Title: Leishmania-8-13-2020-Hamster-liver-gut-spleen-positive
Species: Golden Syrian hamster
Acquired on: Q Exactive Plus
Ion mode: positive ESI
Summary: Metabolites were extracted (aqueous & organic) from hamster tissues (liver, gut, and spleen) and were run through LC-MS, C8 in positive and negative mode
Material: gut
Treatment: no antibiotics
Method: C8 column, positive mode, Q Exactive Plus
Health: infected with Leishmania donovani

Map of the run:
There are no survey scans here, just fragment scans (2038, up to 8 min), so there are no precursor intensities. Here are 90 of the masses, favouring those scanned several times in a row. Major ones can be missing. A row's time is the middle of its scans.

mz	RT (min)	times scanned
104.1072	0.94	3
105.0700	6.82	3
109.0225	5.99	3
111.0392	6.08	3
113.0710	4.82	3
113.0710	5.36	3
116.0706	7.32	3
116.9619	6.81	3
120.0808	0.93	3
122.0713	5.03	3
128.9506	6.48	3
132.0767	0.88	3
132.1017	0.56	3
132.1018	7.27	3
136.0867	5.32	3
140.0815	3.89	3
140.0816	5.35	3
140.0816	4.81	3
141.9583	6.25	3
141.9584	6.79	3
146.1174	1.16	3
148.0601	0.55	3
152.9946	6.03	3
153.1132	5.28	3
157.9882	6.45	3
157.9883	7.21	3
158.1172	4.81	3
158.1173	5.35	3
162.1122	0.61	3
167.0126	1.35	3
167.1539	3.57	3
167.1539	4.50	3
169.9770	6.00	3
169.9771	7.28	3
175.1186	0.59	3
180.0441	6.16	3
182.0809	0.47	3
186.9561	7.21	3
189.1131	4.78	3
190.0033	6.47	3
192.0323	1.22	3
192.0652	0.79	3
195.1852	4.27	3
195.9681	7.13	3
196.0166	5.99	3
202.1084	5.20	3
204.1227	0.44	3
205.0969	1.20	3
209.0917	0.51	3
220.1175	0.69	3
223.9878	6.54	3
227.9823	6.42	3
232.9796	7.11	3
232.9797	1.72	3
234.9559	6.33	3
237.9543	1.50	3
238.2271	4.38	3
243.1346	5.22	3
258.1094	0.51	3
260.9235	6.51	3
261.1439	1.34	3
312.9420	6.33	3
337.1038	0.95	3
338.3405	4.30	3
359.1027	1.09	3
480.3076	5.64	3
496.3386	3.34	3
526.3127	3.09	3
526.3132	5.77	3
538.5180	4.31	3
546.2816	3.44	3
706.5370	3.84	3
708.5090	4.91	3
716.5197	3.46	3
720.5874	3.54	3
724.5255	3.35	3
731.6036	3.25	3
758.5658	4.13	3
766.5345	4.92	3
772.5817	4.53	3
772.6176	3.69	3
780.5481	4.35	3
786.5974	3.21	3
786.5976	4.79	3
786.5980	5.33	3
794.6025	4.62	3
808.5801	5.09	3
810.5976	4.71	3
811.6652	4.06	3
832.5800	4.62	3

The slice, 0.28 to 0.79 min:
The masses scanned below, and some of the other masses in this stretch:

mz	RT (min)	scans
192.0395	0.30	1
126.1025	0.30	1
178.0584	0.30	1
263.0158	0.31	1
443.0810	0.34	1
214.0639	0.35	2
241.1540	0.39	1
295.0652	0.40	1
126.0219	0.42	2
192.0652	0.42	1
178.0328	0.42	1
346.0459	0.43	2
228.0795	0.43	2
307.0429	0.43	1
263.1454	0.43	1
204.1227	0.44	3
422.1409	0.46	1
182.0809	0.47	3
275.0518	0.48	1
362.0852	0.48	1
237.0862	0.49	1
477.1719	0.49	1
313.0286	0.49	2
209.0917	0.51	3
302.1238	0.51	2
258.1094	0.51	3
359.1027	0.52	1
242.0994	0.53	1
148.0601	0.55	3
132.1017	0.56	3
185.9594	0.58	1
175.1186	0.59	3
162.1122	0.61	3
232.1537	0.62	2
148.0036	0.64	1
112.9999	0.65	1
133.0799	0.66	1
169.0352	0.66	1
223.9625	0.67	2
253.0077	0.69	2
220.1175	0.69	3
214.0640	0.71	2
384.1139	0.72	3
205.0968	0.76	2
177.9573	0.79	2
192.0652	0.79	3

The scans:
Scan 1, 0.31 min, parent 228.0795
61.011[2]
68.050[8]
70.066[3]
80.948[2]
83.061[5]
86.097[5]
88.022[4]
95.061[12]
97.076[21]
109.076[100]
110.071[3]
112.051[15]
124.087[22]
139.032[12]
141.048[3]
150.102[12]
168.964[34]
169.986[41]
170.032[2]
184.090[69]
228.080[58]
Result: Precursor loses CO2 to 184.090. Ion C9H14N3O2S+, likely [M+H]+ of C9H13N3O2S; structure open. Class: Carboxylic acids and derivatives.

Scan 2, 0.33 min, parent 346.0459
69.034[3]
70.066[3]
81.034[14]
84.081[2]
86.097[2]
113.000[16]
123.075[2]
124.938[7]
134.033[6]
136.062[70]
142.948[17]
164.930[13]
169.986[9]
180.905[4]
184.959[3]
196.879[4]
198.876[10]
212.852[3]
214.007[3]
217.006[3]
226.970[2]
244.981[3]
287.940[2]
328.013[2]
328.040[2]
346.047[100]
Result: Fragments with one fitting formula: 81.034 C5H5O+, 70.066 C4H8N+. No confident formula. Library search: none.

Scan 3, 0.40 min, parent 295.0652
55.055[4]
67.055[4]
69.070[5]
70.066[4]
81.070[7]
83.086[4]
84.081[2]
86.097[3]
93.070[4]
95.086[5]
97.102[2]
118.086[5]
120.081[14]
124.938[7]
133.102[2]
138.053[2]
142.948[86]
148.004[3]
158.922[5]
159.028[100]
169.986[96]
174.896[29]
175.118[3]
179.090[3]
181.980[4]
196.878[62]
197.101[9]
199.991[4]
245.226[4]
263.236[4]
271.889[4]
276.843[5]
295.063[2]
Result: Fragments with one fitting formula: 95.086 C7H11+, 81.070 C6H9+, 69.070 C5H9+. No confident formula. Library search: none.

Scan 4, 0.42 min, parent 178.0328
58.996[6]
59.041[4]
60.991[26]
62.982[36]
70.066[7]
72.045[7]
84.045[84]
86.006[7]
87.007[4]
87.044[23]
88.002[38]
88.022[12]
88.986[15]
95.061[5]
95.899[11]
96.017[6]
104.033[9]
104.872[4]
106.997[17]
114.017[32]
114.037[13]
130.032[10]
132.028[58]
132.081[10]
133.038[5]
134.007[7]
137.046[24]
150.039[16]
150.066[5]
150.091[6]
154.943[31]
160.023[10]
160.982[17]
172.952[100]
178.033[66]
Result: Precursor loses CO to 150.039, CH2O2 to 132.028, CH2O2 + H2O to 114.017. No confident formula. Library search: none.

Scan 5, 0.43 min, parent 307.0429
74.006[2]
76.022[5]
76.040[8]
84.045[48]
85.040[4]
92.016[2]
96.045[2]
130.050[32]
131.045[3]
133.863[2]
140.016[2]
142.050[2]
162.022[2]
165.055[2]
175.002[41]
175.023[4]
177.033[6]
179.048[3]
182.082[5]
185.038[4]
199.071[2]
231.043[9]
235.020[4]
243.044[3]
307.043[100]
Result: Precursor loses C5H8O4 to 175.002. Fragments with one fitting formula: 130.050 C5H8NO3+, 85.040 C3H5N2O+, 84.045 C4H6NO+, 76.040 C2H6NO2+. Tentative formulas, best first: C8H12N4O7P+, score 0.28. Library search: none.

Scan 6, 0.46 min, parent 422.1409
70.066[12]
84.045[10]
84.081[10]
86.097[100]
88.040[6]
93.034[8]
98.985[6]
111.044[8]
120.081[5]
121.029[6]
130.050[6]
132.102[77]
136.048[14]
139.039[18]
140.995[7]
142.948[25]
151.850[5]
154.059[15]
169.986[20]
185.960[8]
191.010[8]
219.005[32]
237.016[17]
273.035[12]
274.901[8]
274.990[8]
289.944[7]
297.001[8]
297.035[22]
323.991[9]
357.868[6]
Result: Fragments with one fitting formula: 93.034 C6H5O+, 86.097 C5H12N+, 84.081 C5H10N+, 84.045 C4H6NO+, 70.066 C4H8N+. No confident formula. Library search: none.

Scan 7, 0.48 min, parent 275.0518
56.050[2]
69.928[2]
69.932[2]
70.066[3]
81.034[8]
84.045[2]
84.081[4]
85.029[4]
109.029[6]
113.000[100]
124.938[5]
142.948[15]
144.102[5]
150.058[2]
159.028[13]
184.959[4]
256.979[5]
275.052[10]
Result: Precursor loses C6H10O5 to 113.000. Tentatively COP(=O)(O)OC1C(O)C(O)C(O)C(O)C1O (C7H15O9P, [M+H]+).
Chance of each structure for C7H15O9P [M+H]+: 0.65 COP(=O)(O)OC1C(O)C(O)C(O)C(O)C1O; 0.35 other

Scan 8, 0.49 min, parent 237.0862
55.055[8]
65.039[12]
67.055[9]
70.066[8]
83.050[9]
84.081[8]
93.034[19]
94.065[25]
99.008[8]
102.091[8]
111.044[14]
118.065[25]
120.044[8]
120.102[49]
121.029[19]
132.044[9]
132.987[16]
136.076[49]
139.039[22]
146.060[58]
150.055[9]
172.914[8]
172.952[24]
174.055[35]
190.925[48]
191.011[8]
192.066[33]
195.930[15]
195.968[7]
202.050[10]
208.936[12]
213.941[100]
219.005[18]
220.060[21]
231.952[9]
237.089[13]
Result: Precursor loses NH3 to 220.060, H2O + NH3 to 202.050, CH3NO to 192.066. Assigned ions: 192.066 C10H10NO3+, 174.055 C10H8NO2+, 146.060 C9H8NO+, 136.076 C8H10NO+, 118.065 C8H8N+, 94.065 C6H8N+. [M+H]+ of C11H12N2O4, probably Formylkynurenine, NC(CC(=O)c1ccccc1NC=O)C(=O)O. Class: Organooxygen compounds.
Chance of each structure for C11H12N2O4 [M+H]+: 0.83 Formylkynurenine, NC(CC(=O)c1ccccc1NC=O)C(=O)O; 0.09 4-(2-aminophenyl)-2-formamido-4-oxobutanoic acid, Nc1ccccc1C(=O)CC(NC=O)C(=O)O; 0.08 other

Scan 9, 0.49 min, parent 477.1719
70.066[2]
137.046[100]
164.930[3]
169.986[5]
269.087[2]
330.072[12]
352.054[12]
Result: No confident formula. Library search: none.

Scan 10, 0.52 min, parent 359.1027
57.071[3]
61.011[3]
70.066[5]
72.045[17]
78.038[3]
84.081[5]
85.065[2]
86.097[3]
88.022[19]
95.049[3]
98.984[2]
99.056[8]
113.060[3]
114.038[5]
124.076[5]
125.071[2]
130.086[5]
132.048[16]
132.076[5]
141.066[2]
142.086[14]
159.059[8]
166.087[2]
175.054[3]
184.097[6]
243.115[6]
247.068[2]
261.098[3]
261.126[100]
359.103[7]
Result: Precursor loses H3PO4 to 261.126. [M+H]+ of C11H23N2O7PS, probably Phosphopantetheine, CC(C)(COP(=O)(O)O)C(O)C(=O)NCCC(=O)NCCS. Class: Organic phosphoric acids and derivatives.
Chance of each structure for C11H23N2O7PS [M+H]+: 0.80 Phosphopantetheine, CC(C)(COP(=O)(O)O)C(O)C(=O)NCCC(=O)NCCS; 0.20 other

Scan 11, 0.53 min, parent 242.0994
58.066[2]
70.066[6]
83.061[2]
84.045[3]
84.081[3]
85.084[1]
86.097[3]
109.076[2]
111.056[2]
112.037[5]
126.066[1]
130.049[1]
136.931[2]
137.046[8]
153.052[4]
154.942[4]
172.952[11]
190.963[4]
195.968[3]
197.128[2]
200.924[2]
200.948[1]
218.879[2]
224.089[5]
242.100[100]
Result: Precursor loses H2O to 224.089. The ion is C9H17NNaO5+. This scan alone may not settle the call.

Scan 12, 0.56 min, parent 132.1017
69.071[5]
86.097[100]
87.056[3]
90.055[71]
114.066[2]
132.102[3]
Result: Precursor loses C3H6 to 90.055, CH2O2 to 86.097. [M+H]+ of C6H13NO2; a weak lead is Leucine, CC(C)CC(N)C(=O)O or something close to it.

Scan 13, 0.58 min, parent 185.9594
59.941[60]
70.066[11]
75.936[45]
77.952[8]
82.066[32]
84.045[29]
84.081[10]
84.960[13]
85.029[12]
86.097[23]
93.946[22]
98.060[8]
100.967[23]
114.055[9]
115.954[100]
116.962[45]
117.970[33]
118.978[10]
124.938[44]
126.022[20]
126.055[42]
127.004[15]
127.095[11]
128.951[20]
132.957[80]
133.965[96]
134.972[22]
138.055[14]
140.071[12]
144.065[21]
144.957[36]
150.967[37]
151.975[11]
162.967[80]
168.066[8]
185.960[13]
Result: Reads as inorganic or metal-containing ion. This scan alone may not settle the call.

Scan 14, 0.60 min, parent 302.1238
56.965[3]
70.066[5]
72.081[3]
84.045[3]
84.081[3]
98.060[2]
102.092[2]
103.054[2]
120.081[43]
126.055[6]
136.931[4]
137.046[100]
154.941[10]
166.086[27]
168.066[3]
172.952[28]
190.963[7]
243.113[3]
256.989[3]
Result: Fragments with one fitting formula: 120.081 C8H10N+. Tentative formulas, best first: C14H24NO2S2+, score 0.14. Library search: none.

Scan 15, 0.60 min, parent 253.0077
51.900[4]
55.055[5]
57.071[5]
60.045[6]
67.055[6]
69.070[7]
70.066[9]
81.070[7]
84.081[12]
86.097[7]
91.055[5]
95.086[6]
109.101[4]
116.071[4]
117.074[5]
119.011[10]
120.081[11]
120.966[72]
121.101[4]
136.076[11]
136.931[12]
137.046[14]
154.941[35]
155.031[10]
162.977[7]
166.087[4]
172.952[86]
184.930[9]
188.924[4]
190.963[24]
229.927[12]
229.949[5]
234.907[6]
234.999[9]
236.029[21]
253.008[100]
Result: Precursor loses H2O to 234.999, H3PO4 to 155.031, C5H8O4 to 120.966. No confident formula. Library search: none.

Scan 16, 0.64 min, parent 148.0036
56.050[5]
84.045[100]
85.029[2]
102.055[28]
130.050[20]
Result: The ion is C2H7NNaO3S+. Another ion of the same compound would help confirm this. Some main peaks are unassigned, so the spectrum may be mixed.

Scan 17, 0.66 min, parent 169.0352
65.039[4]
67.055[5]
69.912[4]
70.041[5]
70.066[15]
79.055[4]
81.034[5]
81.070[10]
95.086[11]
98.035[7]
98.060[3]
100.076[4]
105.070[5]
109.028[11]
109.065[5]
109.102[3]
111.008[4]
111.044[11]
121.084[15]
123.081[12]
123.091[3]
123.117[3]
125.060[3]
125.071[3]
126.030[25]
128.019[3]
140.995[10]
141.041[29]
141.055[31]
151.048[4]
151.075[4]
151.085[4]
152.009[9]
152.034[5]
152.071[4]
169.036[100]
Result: Precursor loses NH3 to 152.009, CO to 141.041, HNCO to 126.030. The ion is C5H5N4O3+.

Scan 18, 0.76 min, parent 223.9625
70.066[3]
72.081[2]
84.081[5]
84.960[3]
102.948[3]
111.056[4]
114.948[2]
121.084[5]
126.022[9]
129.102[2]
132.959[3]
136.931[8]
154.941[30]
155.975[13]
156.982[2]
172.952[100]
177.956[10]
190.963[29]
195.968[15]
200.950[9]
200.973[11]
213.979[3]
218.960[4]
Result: Reads as inorganic or metal-containing ion.

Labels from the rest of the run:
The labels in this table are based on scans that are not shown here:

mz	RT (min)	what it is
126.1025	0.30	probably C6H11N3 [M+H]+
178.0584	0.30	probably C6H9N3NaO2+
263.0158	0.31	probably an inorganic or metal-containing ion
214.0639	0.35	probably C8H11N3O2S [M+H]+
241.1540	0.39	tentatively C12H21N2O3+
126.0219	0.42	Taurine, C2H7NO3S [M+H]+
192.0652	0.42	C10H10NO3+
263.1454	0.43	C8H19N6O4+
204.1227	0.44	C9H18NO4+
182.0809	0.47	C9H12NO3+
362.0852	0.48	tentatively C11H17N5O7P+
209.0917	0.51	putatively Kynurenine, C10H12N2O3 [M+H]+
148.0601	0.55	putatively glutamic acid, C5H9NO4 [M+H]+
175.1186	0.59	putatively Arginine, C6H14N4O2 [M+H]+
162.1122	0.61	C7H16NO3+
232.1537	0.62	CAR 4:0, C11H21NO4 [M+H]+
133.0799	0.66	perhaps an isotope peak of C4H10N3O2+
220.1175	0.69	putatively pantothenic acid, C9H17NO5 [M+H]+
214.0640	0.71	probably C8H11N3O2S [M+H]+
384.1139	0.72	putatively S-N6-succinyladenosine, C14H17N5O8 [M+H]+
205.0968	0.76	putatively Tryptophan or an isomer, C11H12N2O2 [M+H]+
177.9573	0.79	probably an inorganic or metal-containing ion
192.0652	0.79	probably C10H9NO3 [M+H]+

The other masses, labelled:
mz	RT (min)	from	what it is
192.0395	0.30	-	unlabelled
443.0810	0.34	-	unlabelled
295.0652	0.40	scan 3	unlabelled
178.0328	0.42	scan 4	unlabelled
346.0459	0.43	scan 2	unlabelled
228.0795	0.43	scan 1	probably C9H13N3O2S [M+H]+
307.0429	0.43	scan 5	unlabelled
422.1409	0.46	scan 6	unlabelled
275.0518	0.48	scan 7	tentatively COP(=O)(O)OC1C(O)C(O)C(O)C(O)C1O, C7H15O9P [M+H]+
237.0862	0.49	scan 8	likely Formylkynurenine, C11H12N2O4 [M+H]+
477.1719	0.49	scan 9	unlabelled
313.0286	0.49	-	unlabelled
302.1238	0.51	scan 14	unlabelled
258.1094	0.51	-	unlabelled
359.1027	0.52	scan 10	likely Phosphopantetheine, C11H23N2O7PS [M+H]+
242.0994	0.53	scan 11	probably C9H17NNaO5+
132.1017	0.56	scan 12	tentatively Leucine or an isomer, C6H13NO2 [M+H]+
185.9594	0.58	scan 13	probably an inorganic or metal-containing ion
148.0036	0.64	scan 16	probably C2H7NNaO3S+ (the spectrum may be mixed)
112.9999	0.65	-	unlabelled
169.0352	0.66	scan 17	probably C5H5N4O3+
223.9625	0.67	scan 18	probably an inorganic or metal-containing ion
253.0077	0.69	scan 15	unlabelled